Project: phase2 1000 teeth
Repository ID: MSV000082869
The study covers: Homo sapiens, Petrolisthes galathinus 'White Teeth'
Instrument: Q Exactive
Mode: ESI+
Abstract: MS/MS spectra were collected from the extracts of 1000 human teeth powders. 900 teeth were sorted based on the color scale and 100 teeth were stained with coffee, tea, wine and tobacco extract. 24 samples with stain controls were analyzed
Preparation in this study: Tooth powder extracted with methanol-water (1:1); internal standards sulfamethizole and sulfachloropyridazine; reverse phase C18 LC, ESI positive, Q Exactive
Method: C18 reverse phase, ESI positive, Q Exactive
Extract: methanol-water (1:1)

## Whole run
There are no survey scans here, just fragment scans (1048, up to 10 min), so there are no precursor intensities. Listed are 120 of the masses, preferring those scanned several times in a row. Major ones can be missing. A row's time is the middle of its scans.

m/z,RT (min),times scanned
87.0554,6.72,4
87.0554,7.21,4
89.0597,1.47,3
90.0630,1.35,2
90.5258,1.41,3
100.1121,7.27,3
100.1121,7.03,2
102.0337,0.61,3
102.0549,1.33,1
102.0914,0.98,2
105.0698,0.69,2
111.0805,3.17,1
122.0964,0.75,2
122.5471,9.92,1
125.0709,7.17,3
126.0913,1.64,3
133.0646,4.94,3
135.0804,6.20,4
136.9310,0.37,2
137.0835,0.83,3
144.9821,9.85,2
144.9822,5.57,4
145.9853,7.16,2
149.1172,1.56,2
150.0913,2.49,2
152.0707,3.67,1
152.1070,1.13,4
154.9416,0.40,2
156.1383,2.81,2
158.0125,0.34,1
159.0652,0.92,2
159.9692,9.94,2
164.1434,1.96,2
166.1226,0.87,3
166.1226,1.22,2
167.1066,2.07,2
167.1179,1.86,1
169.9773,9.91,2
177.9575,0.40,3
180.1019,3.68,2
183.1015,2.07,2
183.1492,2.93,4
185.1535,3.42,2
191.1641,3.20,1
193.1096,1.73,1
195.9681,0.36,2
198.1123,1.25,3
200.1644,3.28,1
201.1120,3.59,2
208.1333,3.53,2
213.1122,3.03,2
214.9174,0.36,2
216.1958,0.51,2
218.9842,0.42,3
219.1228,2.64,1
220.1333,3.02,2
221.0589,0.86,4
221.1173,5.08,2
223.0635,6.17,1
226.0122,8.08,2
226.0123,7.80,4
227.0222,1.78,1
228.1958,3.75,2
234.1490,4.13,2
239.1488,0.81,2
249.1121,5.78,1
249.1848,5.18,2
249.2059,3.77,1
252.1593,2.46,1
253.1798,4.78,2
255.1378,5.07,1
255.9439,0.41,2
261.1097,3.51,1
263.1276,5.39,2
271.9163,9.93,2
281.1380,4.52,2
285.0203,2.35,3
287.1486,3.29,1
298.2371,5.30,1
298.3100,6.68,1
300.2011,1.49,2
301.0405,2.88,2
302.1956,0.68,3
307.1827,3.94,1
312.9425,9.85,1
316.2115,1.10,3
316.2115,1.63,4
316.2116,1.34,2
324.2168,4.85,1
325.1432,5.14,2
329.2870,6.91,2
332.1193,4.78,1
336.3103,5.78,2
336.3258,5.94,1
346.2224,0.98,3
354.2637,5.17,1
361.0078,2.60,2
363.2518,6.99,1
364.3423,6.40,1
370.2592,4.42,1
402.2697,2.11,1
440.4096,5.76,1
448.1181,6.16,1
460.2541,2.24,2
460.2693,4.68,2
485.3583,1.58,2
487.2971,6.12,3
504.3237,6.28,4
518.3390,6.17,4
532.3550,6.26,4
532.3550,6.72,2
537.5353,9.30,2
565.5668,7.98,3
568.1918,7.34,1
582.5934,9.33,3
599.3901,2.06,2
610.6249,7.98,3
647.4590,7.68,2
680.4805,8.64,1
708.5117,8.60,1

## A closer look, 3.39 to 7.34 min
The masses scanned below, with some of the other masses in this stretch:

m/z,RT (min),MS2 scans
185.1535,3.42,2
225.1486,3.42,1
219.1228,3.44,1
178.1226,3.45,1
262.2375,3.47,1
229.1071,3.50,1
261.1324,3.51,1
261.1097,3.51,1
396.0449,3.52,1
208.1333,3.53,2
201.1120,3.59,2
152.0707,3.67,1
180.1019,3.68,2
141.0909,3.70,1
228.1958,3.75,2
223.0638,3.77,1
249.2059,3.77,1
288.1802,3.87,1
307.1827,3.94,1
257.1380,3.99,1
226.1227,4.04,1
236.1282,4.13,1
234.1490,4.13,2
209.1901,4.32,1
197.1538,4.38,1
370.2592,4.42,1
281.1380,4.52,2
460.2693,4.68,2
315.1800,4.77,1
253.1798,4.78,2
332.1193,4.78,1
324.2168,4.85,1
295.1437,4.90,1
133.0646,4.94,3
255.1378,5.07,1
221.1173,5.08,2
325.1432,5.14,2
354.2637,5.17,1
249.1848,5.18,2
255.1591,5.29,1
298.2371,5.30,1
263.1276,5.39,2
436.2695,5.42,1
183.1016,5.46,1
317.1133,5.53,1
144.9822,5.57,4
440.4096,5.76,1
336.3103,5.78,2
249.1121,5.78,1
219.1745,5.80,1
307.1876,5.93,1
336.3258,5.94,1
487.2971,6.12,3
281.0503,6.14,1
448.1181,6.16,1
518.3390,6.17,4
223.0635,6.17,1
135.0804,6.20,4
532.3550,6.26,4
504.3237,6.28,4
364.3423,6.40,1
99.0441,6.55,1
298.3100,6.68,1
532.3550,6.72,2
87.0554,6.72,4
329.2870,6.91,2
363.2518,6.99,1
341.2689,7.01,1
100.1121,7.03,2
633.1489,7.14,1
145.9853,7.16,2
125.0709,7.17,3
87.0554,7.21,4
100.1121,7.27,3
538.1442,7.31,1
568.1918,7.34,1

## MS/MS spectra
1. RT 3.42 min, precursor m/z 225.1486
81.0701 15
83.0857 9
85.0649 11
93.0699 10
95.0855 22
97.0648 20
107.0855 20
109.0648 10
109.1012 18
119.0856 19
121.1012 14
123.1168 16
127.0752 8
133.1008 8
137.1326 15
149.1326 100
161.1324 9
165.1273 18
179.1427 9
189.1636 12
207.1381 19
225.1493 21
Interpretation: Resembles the [M+H-H2O]+ spectrum of 5-(6-Methyl-6-hydroxyheptyl)furan-2(5H)-one (CC(C)(O)CCCCCC1C=CC(=O)O1, m/z 195.1380); the precursor differs by +CH2O. Ion formula C13H21O3+. The link is tentative.
Peaks: 81.0701 = C6H9+; 83.0857 = C6H11+; 85.0649 = C5H9O+; 93.0699 = C7H9+; 95.0855 = C7H11+; 97.0648 = C6H9O+; 107.0855 = C8H11+; 109.0648 = C7H9O+; 109.1012 = C8H13+; 119.0856 = C9H11+; 121.1012 = C9H13+; 123.1168 = C9H15+; 127.0752 = C7H11O2+ (C6H10O lost); 133.1008 = C10H13+ (C3H8O3 lost); 149.1326 = C11H17+ (C2H4O3 lost); 165.1273 = C11H17O+ (C2H4O2 lost); 179.1427 = C12H19O+ (CH2O2 lost); 207.1381 = C13H19O2+ (H2O lost); 225.1493 = precursor

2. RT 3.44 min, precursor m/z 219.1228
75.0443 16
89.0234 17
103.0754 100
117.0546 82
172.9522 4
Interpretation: Ion C10H19O5+, likely [M+H]+ of C10H18O5; structure open.
Peaks: 75.0443 = C3H7O2+; 89.0234 = C3H5O3+; 103.0754 = C5H11O2+; 117.0546 = C5H9O3+
Chance of each structure for C10H18O5 [M+H]+: diethyl 2-ethoxy-2-methylpropanedioate, CCOC(=O)C(C)(OCC)C(=O)OCC 8%; ethyl 4,4-diethoxy-2-oxobutanoate, CCOC(=O)C(=O)CC(OCC)OCC 7%; ethyl 4,4-diethoxy-3-oxobutanoate, CCOC(=O)CC(=O)C(OCC)OCC 4%; other 81%

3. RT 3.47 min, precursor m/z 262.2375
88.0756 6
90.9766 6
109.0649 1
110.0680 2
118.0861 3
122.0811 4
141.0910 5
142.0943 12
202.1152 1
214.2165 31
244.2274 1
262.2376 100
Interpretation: Ion C14H32NO3+, likely [M+H]+ of C14H31NO3; structure open.
Peaks: 88.0756 = C4H10NO+; 109.0649 = C7H9O+; 118.0861 = C5H12NO2+; 122.0811 = C4H12NO3+; 141.0910 = C8H13O2+; 214.2165 = C13H28NO+ (CH4O2 lost); 262.2376 = precursor
Chance of each structure for C14H31NO3 [M+H]+: N,N-bis(2-hydroxyethyl)decan-1-amine oxide, CCCCCCCCCC[N+]([O-])(CCO)CCO 35%; other 65%

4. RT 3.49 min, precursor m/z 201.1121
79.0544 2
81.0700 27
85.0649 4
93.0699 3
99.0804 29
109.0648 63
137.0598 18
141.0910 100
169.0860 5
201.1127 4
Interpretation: Composition C10H17O4+; not identified further.
Peaks: 81.0700 = C6H9+; 85.0649 = C5H9O+; 99.0804 = C6H11O+; 109.0648 = C7H9O+ (C3H8O3 lost); 137.0598 = C8H9O2+; 141.0910 = C8H13O2+ (C2H4O2 lost); 169.0860 = C9H13O3+ (CH4O lost); 201.1127 = precursor

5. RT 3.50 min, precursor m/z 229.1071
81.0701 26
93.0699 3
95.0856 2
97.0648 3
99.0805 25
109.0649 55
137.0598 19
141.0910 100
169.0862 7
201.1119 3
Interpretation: Ion C11H17O5+, likely [M+H]+ of C11H16O5; structure open.
Peaks: 81.0701 = C6H9+; 99.0805 = C6H11O+; 109.0649 = C7H9O+; 137.0598 = C8H9O2+ (C3H8O3 lost); 141.0910 = C8H13O2+ (C3H4O3 lost); 169.0862 = C9H13O3+ (C2H4O2 lost)

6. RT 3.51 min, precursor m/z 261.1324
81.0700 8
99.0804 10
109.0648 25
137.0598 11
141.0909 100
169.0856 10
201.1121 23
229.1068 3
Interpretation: Ion formula probably C12H21O6+.
Peaks: 81.0700 = C6H9+; 99.0804 = C6H11O+; 109.0648 = C7H9O+; 137.0598 = C8H9O2+; 141.0909 = C8H13O2+; 169.0856 = C9H13O3+ (C3H8O3 lost); 201.1121 = C10H17O4+ (C2H4O2 lost)

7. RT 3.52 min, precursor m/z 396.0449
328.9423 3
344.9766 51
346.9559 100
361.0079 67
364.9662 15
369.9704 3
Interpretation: Likely inorganic or metal-containing ion.

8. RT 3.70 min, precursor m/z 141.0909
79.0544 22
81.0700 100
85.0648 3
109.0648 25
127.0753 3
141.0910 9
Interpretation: Composition C8H13O2+; not identified further.
Peaks: 79.0544 = C6H7+ (C2H6O2 lost); 81.0700 = C6H9+ (C2H4O2 lost); 109.0648 = C7H9O+ (CH4O lost); 141.0910 = precursor

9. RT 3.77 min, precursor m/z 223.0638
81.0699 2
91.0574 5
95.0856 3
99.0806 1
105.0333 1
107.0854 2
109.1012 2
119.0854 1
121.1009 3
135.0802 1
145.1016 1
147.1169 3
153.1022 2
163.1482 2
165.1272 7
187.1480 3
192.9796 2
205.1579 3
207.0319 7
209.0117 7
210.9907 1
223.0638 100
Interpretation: Ion formula probably C9H19S3+.

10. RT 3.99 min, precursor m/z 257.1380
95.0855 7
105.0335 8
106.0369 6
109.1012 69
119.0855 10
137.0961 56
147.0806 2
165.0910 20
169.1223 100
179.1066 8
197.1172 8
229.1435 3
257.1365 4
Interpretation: Ion C13H21O5+, likely [M+H]+ of C13H20O5; structure open.
Peaks: 95.0855 = C7H11+; 105.0335 = C7H5O+; 109.1012 = C8H13+; 119.0855 = C9H11+; 137.0961 = C9H13O+; 165.0910 = C10H13O2+ (C3H8O3 lost); 169.1223 = C10H17O2+ (C3H4O3 lost); 179.1066 = C11H15O2+ (C2H6O3 lost); 197.1172 = C11H17O3+ (C2H4O2 lost); 257.1365 = precursor

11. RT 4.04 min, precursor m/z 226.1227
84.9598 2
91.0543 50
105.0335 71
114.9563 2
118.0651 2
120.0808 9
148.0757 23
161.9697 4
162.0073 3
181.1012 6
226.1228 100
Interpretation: Ion C15H16NO+, likely [M+H]+ of C15H15NO; structure open. Class: Benzene and substituted derivatives.
Peaks: 91.0543 = C7H7+; 105.0335 = C7H5O+; 120.0808 = C8H10N+; 148.0757 = C9H10NO+ (C6H6 lost); 181.1012 = C14H13+ (CH3NO lost); 226.1228 = precursor
Chance of each structure for C15H15NO [M+H]+: N-benzyl-N-methylbenzamide, CN(Cc1ccccc1)C(=O)c1ccccc1 24%; other 76%

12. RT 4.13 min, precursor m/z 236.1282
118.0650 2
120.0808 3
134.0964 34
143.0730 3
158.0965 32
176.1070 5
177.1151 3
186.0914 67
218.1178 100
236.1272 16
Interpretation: Ion C13H18NO3+, likely [M+H]+ of C13H17NO3; structure open.
Peaks: 134.0964 = C9H12N+; 158.0965 = C11H12N+ (C2H6O3 lost); 176.1070 = C11H14NO+ (C2H4O2 lost); 186.0914 = C12H12NO+; 218.1178 = C13H16NO2+ (H2O lost); 236.1272 = precursor

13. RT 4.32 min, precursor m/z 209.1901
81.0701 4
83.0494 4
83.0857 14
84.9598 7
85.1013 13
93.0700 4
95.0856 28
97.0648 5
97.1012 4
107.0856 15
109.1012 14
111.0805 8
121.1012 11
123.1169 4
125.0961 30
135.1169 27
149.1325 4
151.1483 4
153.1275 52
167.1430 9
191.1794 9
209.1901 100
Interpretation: Composition C14H25O+; not identified further.
Peaks: 81.0701 = C6H9+; 83.0494 = C5H7O+; 83.0857 = C6H11+; 85.1013 = C6H13+; 93.0700 = C7H9+; 95.0856 = C7H11+; 97.0648 = C6H9O+; 97.1012 = C7H13+; 107.0856 = C8H11+; 109.1012 = C8H13+; 111.0805 = C7H11O+ (C7H14 lost); 121.1012 = C9H13+ (C5H12O lost); 123.1169 = C9H15+ (C5H10O lost); 125.0961 = C8H13O+ (C6H12 lost); 135.1169 = C10H15+ (C4H10O lost); 149.1325 = C11H17+ (C3H8O lost); 151.1483 = C11H19+ (C3H6O lost); 153.1275 = C10H17O+ (C4H8 lost); 167.1430 = C11H19O+ (C3H6 lost); 191.1794 = C14H23+ (H2O lost); 209.1901 = precursor

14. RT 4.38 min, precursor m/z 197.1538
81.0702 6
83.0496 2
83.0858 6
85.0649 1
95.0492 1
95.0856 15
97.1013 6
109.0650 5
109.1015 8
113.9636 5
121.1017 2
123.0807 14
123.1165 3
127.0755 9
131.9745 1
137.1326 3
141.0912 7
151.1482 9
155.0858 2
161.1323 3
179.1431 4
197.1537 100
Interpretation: Composition C12H21O2+; not identified further.
Peaks: 81.0702 = C6H9+; 83.0496 = C5H7O+; 83.0858 = C6H11+; 85.0649 = C5H9O+; 95.0492 = C6H7O+; 95.0856 = C7H11+; 97.1013 = C7H13+; 109.0650 = C7H9O+ (C5H12O lost); 109.1015 = C8H13+ (C4H8O2 lost); 121.1017 = C9H13+ (C3H8O2 lost); 123.0807 = C8H11O+ (C4H10O lost); 123.1165 = C9H15+ (C3H6O2 lost); 127.0755 = C7H11O2+ (C5H10 lost); 137.1326 = C10H17+ (C2H4O2 lost); 141.0912 = C8H13O2+ (C4H8 lost); 151.1482 = C11H19+ (CH2O2 lost); 161.1323 = C12H17+ (2 H2O lost); 179.1431 = C12H19O+ (H2O lost); 197.1537 = precursor

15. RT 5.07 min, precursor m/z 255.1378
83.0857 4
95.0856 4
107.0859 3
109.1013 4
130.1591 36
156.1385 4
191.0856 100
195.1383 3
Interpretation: Ion C17H19O2+, likely [M+H]+ of C17H18O2; structure open.
Peaks: 191.0856 = C15H11+
Chance of each structure for C17H18O2 [M+H]+: 9,9-bis(methoxymethyl)fluorene, COCC1(COC)c2ccccc2-c2ccccc21 40%; [9-(ethoxymethyl)fluoren-9-yl]methanol, CCOCC1(CO)c2ccccc2-c2ccccc21 5%; other 55%

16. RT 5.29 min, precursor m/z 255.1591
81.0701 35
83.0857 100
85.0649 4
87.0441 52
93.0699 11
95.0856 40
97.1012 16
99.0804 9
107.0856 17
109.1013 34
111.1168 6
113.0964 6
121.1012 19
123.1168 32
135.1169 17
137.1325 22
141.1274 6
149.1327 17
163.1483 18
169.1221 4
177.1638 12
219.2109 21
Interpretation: Ion C14H23O4+, likely [M+H]+ of C14H22O4; structure open.
Peaks: 81.0701 = C6H9+; 83.0857 = C6H11+; 85.0649 = C5H9O+; 87.0441 = C4H7O2+; 93.0699 = C7H9+; 95.0856 = C7H11+; 97.1012 = C7H13+; 99.0804 = C6H11O+; 107.0856 = C8H11+; 109.1013 = C8H13+; 111.1168 = C8H15+; 113.0964 = C7H13O+; 121.1012 = C9H13+; 123.1168 = C9H15+; 135.1169 = C10H15+; 137.1325 = C10H17+; 141.1274 = C9H17O+; 149.1327 = C11H17+; 163.1483 = C12H19+ (C2H4O4 lost); 169.1221 = C10H17O2+ (C4H6O2 lost); 177.1638 = C13H21+ (CH2O4 lost)
Chance of each structure for C14H22O4 [M+H]+: 6-(2-methylprop-2-enoyloxy)hexyl 2-methylprop-2-enoate, C=C(C)C(=O)OCCCCCCOC(=O)C(=C)C 47%; 6-but-2-enoyloxyhexyl but-2-enoate, CC=CC(=O)OCCCCCCOC(=O)C=CC 13%; C=C(C)C(=O)OCCC(C)CCOC(=O)C(=C)C 4%; other 36%

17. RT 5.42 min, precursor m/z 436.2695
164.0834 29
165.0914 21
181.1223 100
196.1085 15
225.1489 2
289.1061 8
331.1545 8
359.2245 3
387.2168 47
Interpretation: Ion formula probably C24H38NO6+. This ion alone may not settle the call.
Peaks: 164.0834 = C10H12O2+•; 165.0914 = C10H13O2+; 181.1223 = C11H17O2+; 196.1085 = C11H16O3+•; 387.2168 = C23H31O5+

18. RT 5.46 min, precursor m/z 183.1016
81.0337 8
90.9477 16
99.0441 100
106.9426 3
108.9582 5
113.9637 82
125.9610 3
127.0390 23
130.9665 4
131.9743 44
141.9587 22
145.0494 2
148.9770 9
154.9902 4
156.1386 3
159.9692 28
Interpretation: Ion formula probably C10H15O3+. Much of the strong signal is not assigned to this ion.

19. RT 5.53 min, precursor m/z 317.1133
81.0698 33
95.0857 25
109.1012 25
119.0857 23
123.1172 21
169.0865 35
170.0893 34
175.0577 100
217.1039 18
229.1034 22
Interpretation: By mass alone: 169.0865 C9H13O3+, 123.1172 C9H15+, 119.0857 C9H11+, 109.1012 C8H13+, 95.0857 C7H11+, 81.0698 C6H9+. No formula scored well. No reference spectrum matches.

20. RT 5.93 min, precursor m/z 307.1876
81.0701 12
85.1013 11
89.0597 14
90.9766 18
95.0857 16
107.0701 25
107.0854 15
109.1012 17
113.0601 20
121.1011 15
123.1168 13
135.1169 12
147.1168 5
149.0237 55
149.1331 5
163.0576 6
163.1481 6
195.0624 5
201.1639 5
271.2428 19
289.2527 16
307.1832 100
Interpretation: By mass alone: 163.1481 C12H19+, 149.1331 C11H17+, 135.1169 C10H15+, 123.1168 C9H15+, 121.1011 C9H13+, 113.0601 C6H9O2+, 109.1012 C8H13+, 107.0854 C8H11+, 107.0701 C4H11O3+, 95.0857 C7H11+, 89.0597 C4H9O2+, 85.1013 C6H13+, 81.0701 C6H9+. Possible markers: 89.0597 (polyethylene glycol unit). No formula scored well. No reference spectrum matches.

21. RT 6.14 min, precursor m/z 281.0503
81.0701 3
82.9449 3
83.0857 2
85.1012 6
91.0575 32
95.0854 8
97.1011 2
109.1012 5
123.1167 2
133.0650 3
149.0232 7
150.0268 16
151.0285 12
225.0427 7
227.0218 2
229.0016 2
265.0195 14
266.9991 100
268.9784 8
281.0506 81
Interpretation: No formula scored well. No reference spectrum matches.

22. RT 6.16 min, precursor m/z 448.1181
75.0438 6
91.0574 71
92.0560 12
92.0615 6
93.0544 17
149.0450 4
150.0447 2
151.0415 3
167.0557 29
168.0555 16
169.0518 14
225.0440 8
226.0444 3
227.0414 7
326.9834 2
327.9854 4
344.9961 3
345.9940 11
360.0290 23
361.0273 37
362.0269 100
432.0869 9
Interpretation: Likely metal adduct ion.

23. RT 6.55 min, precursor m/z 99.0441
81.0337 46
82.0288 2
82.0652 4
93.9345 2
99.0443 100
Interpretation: Ion C5H7O2+, likely [M+H]+ of C5H6O2; structure open.
Peaks: 81.0337 = C5H5O+ (H2O lost); 99.0443 = precursor
Chance of each structure for C5H6O2 [M+H]+: CC1C=CC(=O)O1 15%; 4-methylideneoxetane-2-carbaldehyde, C=C1CC(C=O)O1 3%; other 82%

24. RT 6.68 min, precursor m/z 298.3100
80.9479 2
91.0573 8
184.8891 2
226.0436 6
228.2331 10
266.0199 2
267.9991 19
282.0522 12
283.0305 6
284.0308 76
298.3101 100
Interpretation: Ion formula probably C19H40NO+.

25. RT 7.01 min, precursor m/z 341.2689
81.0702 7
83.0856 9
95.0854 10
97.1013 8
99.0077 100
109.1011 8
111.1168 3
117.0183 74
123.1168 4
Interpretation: [M+H]+ of C20H36O4, probably Bis(2-ethylhexyl), CCCCC(CC)COC(=O)C=CC(=O)OCC(CC)CCCC. Class: Fatty Acyls.
Peaks: 81.0702 = C6H9+; 83.0856 = C6H11+; 95.0854 = C7H11+; 97.1013 = C7H13+; 99.0077 = C4H3O3+; 109.1011 = C8H13+; 117.0183 = C4H5O4+
Chance of each structure for C20H36O4 [M+H]+: Bis(2-ethylhexyl), CCCCC(CC)COC(=O)C=CC(=O)OCC(CC)CCCC 76%; other 24%

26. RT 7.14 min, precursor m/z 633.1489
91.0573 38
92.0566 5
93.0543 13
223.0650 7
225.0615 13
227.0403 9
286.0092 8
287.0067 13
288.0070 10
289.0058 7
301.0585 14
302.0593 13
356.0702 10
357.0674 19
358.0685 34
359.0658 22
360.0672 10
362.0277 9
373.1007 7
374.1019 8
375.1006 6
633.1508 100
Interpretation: By mass alone: 93.0543 C3H9O3+. No formula scored well. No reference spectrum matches.

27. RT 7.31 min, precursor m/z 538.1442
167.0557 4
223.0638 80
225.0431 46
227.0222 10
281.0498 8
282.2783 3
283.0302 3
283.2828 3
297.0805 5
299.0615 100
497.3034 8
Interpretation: Likely siloxane background ion.

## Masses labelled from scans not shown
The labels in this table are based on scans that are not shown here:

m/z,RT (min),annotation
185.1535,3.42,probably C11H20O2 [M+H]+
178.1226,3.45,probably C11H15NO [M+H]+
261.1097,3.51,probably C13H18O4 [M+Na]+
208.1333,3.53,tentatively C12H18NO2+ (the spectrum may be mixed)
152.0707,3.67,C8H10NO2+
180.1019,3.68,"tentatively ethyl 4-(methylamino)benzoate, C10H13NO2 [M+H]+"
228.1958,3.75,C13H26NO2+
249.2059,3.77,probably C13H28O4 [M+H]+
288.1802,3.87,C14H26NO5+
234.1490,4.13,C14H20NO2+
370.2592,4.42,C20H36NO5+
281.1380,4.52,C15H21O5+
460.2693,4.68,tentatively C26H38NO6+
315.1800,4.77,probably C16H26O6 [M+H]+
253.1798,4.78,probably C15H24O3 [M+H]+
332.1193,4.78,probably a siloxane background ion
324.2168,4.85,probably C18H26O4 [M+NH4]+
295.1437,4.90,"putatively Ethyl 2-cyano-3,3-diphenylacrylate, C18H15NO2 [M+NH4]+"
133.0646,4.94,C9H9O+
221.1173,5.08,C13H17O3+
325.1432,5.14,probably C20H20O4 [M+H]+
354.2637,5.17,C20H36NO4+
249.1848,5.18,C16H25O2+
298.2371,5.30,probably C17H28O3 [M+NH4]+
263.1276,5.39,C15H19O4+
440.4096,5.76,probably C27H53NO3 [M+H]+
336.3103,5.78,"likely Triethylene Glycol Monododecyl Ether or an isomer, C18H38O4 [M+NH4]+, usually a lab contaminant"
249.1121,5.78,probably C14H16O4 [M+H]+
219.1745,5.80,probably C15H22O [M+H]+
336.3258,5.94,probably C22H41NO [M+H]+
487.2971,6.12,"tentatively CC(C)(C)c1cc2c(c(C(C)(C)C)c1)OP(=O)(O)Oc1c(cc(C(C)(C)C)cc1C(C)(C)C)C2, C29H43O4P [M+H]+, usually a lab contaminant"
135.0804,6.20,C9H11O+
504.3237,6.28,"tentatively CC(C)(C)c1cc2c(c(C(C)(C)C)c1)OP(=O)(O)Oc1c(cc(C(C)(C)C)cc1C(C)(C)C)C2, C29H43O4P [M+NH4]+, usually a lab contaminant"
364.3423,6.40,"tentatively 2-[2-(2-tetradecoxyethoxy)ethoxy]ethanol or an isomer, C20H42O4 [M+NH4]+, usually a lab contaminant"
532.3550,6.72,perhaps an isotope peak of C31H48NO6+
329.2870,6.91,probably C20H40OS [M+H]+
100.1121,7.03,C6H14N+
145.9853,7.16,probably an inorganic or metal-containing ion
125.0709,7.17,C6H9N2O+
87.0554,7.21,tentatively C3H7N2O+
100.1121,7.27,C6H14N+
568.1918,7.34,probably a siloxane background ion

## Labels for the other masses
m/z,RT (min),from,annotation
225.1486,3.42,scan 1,C13H21O3+
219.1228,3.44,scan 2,probably C10H18O5 [M+H]+
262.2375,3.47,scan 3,probably C14H31NO3 [M+H]+
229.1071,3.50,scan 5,probably C11H16O5 [M+H]+
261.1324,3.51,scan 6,tentatively C12H21O6+
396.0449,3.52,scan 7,probably an inorganic or metal-containing ion
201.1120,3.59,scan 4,C10H17O4+
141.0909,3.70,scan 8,C8H13O2+
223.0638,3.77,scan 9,tentatively C9H19S3+
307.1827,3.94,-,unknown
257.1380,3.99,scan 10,probably C13H20O5 [M+H]+
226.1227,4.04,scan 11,probably C15H15NO [M+H]+
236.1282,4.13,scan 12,probably C13H17NO3 [M+H]+
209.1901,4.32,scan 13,C14H25O+
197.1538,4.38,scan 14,C12H21O2+
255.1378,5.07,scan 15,probably C17H18O2 [M+H]+
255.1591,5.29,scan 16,probably C14H22O4 [M+H]+
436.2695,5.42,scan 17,tentatively C24H38NO6+
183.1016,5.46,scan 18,tentatively C10H15O3+ (the spectrum may be mixed)
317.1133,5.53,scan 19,unknown
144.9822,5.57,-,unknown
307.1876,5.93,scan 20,unknown
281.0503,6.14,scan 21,unknown
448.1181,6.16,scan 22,probably a metal adduct ion
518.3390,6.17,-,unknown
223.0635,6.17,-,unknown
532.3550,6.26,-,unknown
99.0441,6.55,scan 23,probably C5H6O2 [M+H]+
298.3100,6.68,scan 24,tentatively C19H40NO+
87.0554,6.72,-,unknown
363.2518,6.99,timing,"probably [M+Na]+ of the molecule that gives 341.2689 (likely Bis(2-ethylhexyl)), usually a lab contaminant"
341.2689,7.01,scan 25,"likely Bis(2-ethylhexyl), C20H36O4 [M+H]+, usually a lab contaminant"
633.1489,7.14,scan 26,unknown
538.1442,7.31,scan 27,probably a siloxane background ion

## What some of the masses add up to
- At 7.01 min, 2 masses probably come from one molecule, likely Bis(2-ethylhexyl) (C20H36O4), usually a lab contaminant: 341.2689 [M+H]+ and 363.2518 [M+Na]+.